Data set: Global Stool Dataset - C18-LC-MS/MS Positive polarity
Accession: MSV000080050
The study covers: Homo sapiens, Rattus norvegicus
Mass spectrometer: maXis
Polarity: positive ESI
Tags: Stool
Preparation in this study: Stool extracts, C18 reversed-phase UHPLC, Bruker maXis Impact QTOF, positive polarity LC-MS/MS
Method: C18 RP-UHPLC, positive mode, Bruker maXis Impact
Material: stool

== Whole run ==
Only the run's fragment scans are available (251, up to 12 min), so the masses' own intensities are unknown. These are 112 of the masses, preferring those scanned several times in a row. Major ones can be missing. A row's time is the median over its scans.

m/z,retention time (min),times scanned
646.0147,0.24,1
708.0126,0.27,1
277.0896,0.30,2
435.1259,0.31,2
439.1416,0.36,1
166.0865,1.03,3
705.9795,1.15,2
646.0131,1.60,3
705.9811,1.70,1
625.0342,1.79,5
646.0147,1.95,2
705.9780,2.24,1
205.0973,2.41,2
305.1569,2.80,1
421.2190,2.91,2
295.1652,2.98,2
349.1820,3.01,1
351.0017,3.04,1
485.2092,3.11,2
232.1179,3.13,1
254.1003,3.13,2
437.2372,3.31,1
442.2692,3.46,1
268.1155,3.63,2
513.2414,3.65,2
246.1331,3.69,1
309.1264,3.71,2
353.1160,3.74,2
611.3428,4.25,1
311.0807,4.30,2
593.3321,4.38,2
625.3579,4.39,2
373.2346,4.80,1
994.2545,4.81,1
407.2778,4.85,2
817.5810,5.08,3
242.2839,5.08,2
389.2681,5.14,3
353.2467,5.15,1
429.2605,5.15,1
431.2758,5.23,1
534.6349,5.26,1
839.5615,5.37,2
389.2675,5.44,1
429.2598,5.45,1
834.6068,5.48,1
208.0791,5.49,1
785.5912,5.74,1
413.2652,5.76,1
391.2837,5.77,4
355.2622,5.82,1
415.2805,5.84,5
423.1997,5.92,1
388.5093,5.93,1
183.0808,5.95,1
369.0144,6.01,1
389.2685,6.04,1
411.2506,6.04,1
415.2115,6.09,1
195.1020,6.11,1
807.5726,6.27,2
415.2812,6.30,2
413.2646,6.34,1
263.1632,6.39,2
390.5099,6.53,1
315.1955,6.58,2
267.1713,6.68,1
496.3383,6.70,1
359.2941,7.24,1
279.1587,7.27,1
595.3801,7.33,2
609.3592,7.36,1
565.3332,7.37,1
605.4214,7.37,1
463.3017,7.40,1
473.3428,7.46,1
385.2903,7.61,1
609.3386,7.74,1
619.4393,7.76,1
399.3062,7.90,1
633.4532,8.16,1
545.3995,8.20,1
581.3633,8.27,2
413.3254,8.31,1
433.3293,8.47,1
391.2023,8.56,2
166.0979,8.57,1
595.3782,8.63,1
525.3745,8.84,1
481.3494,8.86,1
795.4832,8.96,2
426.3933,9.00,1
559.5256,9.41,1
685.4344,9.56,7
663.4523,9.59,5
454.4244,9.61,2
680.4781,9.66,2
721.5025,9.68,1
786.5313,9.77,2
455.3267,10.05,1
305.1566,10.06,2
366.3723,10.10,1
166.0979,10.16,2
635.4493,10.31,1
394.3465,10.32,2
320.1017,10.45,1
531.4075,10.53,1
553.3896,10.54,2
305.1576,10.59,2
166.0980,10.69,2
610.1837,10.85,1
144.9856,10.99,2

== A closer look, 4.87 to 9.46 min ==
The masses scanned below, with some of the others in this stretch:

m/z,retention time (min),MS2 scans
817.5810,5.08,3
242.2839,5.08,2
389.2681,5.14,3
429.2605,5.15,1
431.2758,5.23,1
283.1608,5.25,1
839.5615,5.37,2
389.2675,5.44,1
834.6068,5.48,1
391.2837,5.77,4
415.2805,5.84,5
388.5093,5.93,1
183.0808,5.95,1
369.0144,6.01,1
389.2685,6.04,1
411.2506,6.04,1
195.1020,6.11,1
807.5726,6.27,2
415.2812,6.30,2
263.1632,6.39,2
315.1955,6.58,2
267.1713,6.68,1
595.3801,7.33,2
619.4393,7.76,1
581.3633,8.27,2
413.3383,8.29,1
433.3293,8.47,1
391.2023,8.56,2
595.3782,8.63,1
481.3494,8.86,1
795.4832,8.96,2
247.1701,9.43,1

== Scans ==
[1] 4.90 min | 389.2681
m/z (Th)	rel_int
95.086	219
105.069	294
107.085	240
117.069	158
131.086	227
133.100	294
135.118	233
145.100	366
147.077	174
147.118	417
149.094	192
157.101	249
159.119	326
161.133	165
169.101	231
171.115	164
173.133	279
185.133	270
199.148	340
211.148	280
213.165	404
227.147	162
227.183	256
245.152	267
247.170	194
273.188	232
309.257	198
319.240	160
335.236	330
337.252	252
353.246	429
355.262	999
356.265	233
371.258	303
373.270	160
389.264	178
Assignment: The ion is C24H37O4+.
Peak formulas, by exact mass:
- 95.086 = C7H11+
- 105.069 = C8H9+
- 107.085 = C8H11+
- 117.069 = C9H9+
- 131.086 = C10H11+
- 133.100 = C10H13+
- 135.118 = C10H15+
- 145.100 = C11H13+
- 149.094 = C10H13O+
- 157.101 = C12H13+
- 161.133 = C12H17+
- 169.101 = C13H13+
- 171.115 = C13H15+
- 173.133 = C13H17+
- 185.133 = C14H17+
- 199.148 = C15H19+
- 211.148 = C16H19+
- 213.165 = C16H21+
- 245.152 = C16H21O2+
- 247.170 = C16H23O2+
- 309.257 = C23H33+
- 335.236 = C24H31O+
- 353.246 = C24H33O2+
- 371.258 = C24H35O3+
- 389.264 = C24H37O4+ precursor
Ranked candidates:
- 3,12-Diketocholanic acid, CC(CCC(=O)O)C1CCC2C3CCC4CC(=O)CCC4(C)C3CC(=O)C12C as [M+H]+ (6%)
- 3-alpha-7-beta-12-keto, CC(CCC(=O)O)C1CCC2C3C(O)CC4CC(O)CCC4(C)C3CC(=O)C12C as [M+H-H2O]+ (5%)
- none of these (89%)

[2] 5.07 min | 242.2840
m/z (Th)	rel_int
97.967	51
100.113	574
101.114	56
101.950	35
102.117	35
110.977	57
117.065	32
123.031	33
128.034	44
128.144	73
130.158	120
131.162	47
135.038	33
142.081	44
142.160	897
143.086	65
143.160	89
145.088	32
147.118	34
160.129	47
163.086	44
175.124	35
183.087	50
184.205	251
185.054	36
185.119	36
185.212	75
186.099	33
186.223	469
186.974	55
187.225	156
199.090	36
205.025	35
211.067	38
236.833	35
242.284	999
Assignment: The ion is C16H36N+. This scan alone may not settle the call.
Peak formulas, by exact mass:
- 100.113 = C6H14N+
- 128.144 = C8H18N+
- 130.158 = C8H20N+
- 142.160 = C9H20N+
- 184.205 = C12H26N+
- 186.223 = C12H28N+
- 242.284 = C16H36N+ precursor

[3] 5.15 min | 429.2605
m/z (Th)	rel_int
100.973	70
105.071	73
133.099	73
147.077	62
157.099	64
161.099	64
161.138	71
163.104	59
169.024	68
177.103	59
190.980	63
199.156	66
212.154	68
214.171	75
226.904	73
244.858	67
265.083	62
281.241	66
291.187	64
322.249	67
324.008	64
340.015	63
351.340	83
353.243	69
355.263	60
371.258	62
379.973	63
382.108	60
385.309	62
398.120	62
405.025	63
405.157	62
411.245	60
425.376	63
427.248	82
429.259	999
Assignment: Tentative composition C24H38NaO5+. This ion alone may not settle the call.

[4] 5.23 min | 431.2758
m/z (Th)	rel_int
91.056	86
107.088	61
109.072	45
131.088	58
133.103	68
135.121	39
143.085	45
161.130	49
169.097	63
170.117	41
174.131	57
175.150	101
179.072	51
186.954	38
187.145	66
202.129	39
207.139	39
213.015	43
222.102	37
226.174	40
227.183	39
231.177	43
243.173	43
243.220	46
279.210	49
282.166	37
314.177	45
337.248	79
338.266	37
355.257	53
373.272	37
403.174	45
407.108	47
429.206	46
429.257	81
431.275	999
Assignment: Tentative composition C24H40NaO5+.

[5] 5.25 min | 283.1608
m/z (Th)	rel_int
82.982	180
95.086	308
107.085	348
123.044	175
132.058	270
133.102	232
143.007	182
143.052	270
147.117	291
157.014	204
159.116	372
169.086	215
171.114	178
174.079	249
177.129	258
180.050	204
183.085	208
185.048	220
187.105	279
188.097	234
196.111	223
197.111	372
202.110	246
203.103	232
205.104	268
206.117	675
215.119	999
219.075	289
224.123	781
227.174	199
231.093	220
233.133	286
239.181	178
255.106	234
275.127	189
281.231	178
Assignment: Unassigned.

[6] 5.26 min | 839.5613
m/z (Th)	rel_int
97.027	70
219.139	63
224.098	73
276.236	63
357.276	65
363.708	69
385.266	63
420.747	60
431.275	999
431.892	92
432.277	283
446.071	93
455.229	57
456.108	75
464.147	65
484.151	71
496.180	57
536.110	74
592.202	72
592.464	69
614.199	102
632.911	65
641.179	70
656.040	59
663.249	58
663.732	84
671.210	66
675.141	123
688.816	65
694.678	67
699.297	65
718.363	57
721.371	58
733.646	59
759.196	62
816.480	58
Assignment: Tentative composition C48H80NaO10+.
Peak formulas, by exact mass:
- 97.027 = C3H6NaO2+
- 219.139 = C14H19O2+
- 455.229 = C23H35O9+

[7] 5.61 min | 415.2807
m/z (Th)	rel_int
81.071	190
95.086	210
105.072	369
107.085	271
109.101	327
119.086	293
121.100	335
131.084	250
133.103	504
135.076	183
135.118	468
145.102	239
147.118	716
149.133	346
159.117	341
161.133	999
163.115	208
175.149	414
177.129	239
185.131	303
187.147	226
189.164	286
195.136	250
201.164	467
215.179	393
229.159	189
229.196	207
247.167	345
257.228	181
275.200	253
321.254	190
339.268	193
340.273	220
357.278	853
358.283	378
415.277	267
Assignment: [M+Na]+ of C24H40O4; probably ChenoDeoxyCholic acid, CC(CCC(=O)O)C1CCC2C3C(O)CC4CC(O)CCC4(C)C3CCC12C or a near isomer. Class: Steroids and steroid derivatives.
Peak formulas, by exact mass:
- 95.086 = C7H11+
- 107.085 = C8H11+
- 109.101 = C8H13+
- 119.086 = C9H11+
- 121.100 = C9H13+
- 131.084 = C10H11+
- 145.102 = C11H13+
- 149.133 = C11H17+
- 159.117 = C12H15+
- 161.133 = C12H17+
- 185.131 = C14H17+
- 187.147 = C14H19+
- 189.164 = C14H21+
- 201.164 = C15H21+
- 215.179 = C16H23+
- 229.159 = C16H21O+
- 229.196 = C17H25+
- 275.200 = C18H27O2+
- 339.268 = C24H35O+
- 415.277 = C24H40NaO4+ precursor

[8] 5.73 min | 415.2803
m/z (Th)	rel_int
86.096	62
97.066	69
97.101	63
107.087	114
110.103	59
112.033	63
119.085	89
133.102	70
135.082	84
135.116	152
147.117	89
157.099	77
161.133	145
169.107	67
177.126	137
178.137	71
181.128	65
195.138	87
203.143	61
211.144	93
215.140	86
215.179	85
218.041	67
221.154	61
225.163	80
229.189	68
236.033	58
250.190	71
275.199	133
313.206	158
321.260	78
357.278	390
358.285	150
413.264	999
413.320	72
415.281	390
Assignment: Tentative composition C24H40NaO4+. This scan alone may not settle the call.

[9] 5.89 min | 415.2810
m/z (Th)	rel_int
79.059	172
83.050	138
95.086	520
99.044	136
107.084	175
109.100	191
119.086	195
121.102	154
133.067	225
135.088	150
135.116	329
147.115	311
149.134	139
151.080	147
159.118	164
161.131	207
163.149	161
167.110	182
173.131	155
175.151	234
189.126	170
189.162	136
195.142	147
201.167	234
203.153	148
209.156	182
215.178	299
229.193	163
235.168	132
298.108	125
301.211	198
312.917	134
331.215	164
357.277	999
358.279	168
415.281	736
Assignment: C24H40NaO4+; most likely C24H40O4 as [M+Na]+. No structure assigned.
Peak formulas, by exact mass:
- 95.086 = C7H11+
- 99.044 = C5H7O2+
- 119.086 = C9H11+
- 135.116 = C10H15+
- 159.118 = C12H15+
- 161.131 = C12H17+
- 163.149 = C12H19+
- 173.131 = C13H17+
- 189.126 = C13H17O+
- 301.211 = C18H30NaO2+
- 415.281 = C24H40NaO4+ precursor
Ranked candidates for C24H40O4 [M+Na]+:
- Hyodeoxycholic acid, CC(CCC(=O)O)C1CCC2C3CC(O)C4CC(O)CCC4(C)C3CCC12C (7%)
- Deoxycholic acid, CC(CCC(=O)O)C1CCC2C3CCC4CC(O)CCC4(C)C3CC(O)C12C (5%)
- ChenoDeoxyCholic acid, CC(CCC(=O)O)C1CCC2C3C(O)CC4CC(O)CCC4(C)C3CCC12C (4%)
- CC(CCC(=O)O)C1CCC2C3CCC4CC(O)CCC4(C)C3C(O)CC12C (3%)
- none of these (81%)

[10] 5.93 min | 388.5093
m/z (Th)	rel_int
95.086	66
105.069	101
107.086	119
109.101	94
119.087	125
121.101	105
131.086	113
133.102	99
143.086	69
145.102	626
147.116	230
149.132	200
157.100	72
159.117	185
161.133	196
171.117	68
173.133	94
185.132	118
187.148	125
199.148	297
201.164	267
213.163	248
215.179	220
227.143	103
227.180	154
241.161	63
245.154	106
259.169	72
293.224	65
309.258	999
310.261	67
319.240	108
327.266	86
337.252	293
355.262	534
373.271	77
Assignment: Low-mass fragments fit 173.133 C13H17+, 171.117 C13H15+, 161.133 C12H17+, 159.117 C12H15+, 149.132 C11H17+, 147.116 C11H15+, 145.102 C11H13+, 143.086 C11H11+, 133.102 C10H13+, 131.086 C10H11+, 121.101 C9H13+, 109.101 C8H13+, 107.086 C8H11+, 95.086 C7H11+.

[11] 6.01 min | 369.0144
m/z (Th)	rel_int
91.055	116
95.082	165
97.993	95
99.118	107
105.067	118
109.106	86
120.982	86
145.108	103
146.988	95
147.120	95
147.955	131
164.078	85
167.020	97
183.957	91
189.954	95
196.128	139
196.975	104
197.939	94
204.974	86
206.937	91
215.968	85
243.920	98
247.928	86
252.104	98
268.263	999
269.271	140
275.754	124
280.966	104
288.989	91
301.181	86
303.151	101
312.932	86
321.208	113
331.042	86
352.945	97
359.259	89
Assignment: Low-mass fragments fit 99.118 C7H15+, 91.055 C7H7+.

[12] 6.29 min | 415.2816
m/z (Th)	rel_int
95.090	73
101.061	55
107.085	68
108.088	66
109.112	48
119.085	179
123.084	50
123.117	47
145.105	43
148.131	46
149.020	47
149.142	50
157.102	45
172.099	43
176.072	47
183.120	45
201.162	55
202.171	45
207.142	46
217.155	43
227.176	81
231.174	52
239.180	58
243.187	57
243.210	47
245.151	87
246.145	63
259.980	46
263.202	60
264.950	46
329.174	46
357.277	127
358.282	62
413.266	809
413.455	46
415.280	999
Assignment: The ion is C24H40NaO4+. This scan alone may not settle the call.

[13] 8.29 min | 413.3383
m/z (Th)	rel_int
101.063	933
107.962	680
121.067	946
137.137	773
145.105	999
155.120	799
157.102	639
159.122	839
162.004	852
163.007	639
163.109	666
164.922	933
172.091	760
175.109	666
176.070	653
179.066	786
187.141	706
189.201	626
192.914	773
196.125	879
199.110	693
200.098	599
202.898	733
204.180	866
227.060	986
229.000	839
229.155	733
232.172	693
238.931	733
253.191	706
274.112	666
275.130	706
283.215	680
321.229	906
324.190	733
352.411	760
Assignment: Tentative composition C28H45O2+. This scan alone may not settle the call.

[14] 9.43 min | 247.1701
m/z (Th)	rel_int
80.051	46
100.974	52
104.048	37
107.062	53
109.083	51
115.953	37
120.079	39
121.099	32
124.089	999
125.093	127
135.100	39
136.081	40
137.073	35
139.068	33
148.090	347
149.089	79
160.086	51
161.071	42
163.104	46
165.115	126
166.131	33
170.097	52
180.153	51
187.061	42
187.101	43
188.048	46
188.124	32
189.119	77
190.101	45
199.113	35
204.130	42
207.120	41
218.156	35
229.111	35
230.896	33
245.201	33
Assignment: Tentative composition C16H23O2+.

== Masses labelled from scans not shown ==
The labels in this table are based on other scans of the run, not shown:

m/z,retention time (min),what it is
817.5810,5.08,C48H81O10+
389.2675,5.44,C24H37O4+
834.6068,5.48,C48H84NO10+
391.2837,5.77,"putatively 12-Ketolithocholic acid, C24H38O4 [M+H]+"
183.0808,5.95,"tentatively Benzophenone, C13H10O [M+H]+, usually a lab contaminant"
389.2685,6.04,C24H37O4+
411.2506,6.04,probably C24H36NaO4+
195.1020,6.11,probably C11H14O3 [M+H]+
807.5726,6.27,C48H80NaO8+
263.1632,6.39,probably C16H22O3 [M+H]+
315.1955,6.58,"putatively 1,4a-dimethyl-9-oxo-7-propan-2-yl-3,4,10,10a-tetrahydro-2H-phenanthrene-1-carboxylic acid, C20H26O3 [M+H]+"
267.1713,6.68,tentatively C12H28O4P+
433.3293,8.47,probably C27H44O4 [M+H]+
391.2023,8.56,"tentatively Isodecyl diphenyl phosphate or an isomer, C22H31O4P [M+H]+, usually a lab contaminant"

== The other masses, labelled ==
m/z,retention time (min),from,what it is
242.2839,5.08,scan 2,probably C16H36N+
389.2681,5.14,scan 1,C24H37O4+
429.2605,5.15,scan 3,tentatively C24H38NaO5+
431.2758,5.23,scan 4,tentatively C24H40NaO5+
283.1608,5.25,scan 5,unassigned
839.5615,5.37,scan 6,tentatively C48H80NaO10+
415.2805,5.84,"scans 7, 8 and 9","likely ChenoDeoxyCholic acid or an isomer, C24H40O4 [M+Na]+"
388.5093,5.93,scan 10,unassigned
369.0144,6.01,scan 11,unassigned
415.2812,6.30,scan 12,probably C24H40NaO4+
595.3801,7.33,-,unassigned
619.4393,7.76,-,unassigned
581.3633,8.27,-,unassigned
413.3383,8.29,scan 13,tentatively C28H45O2+
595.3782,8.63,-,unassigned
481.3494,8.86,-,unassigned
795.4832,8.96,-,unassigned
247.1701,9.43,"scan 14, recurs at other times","tentatively C16H23O2+ (perhaps background, or a peak's tail)"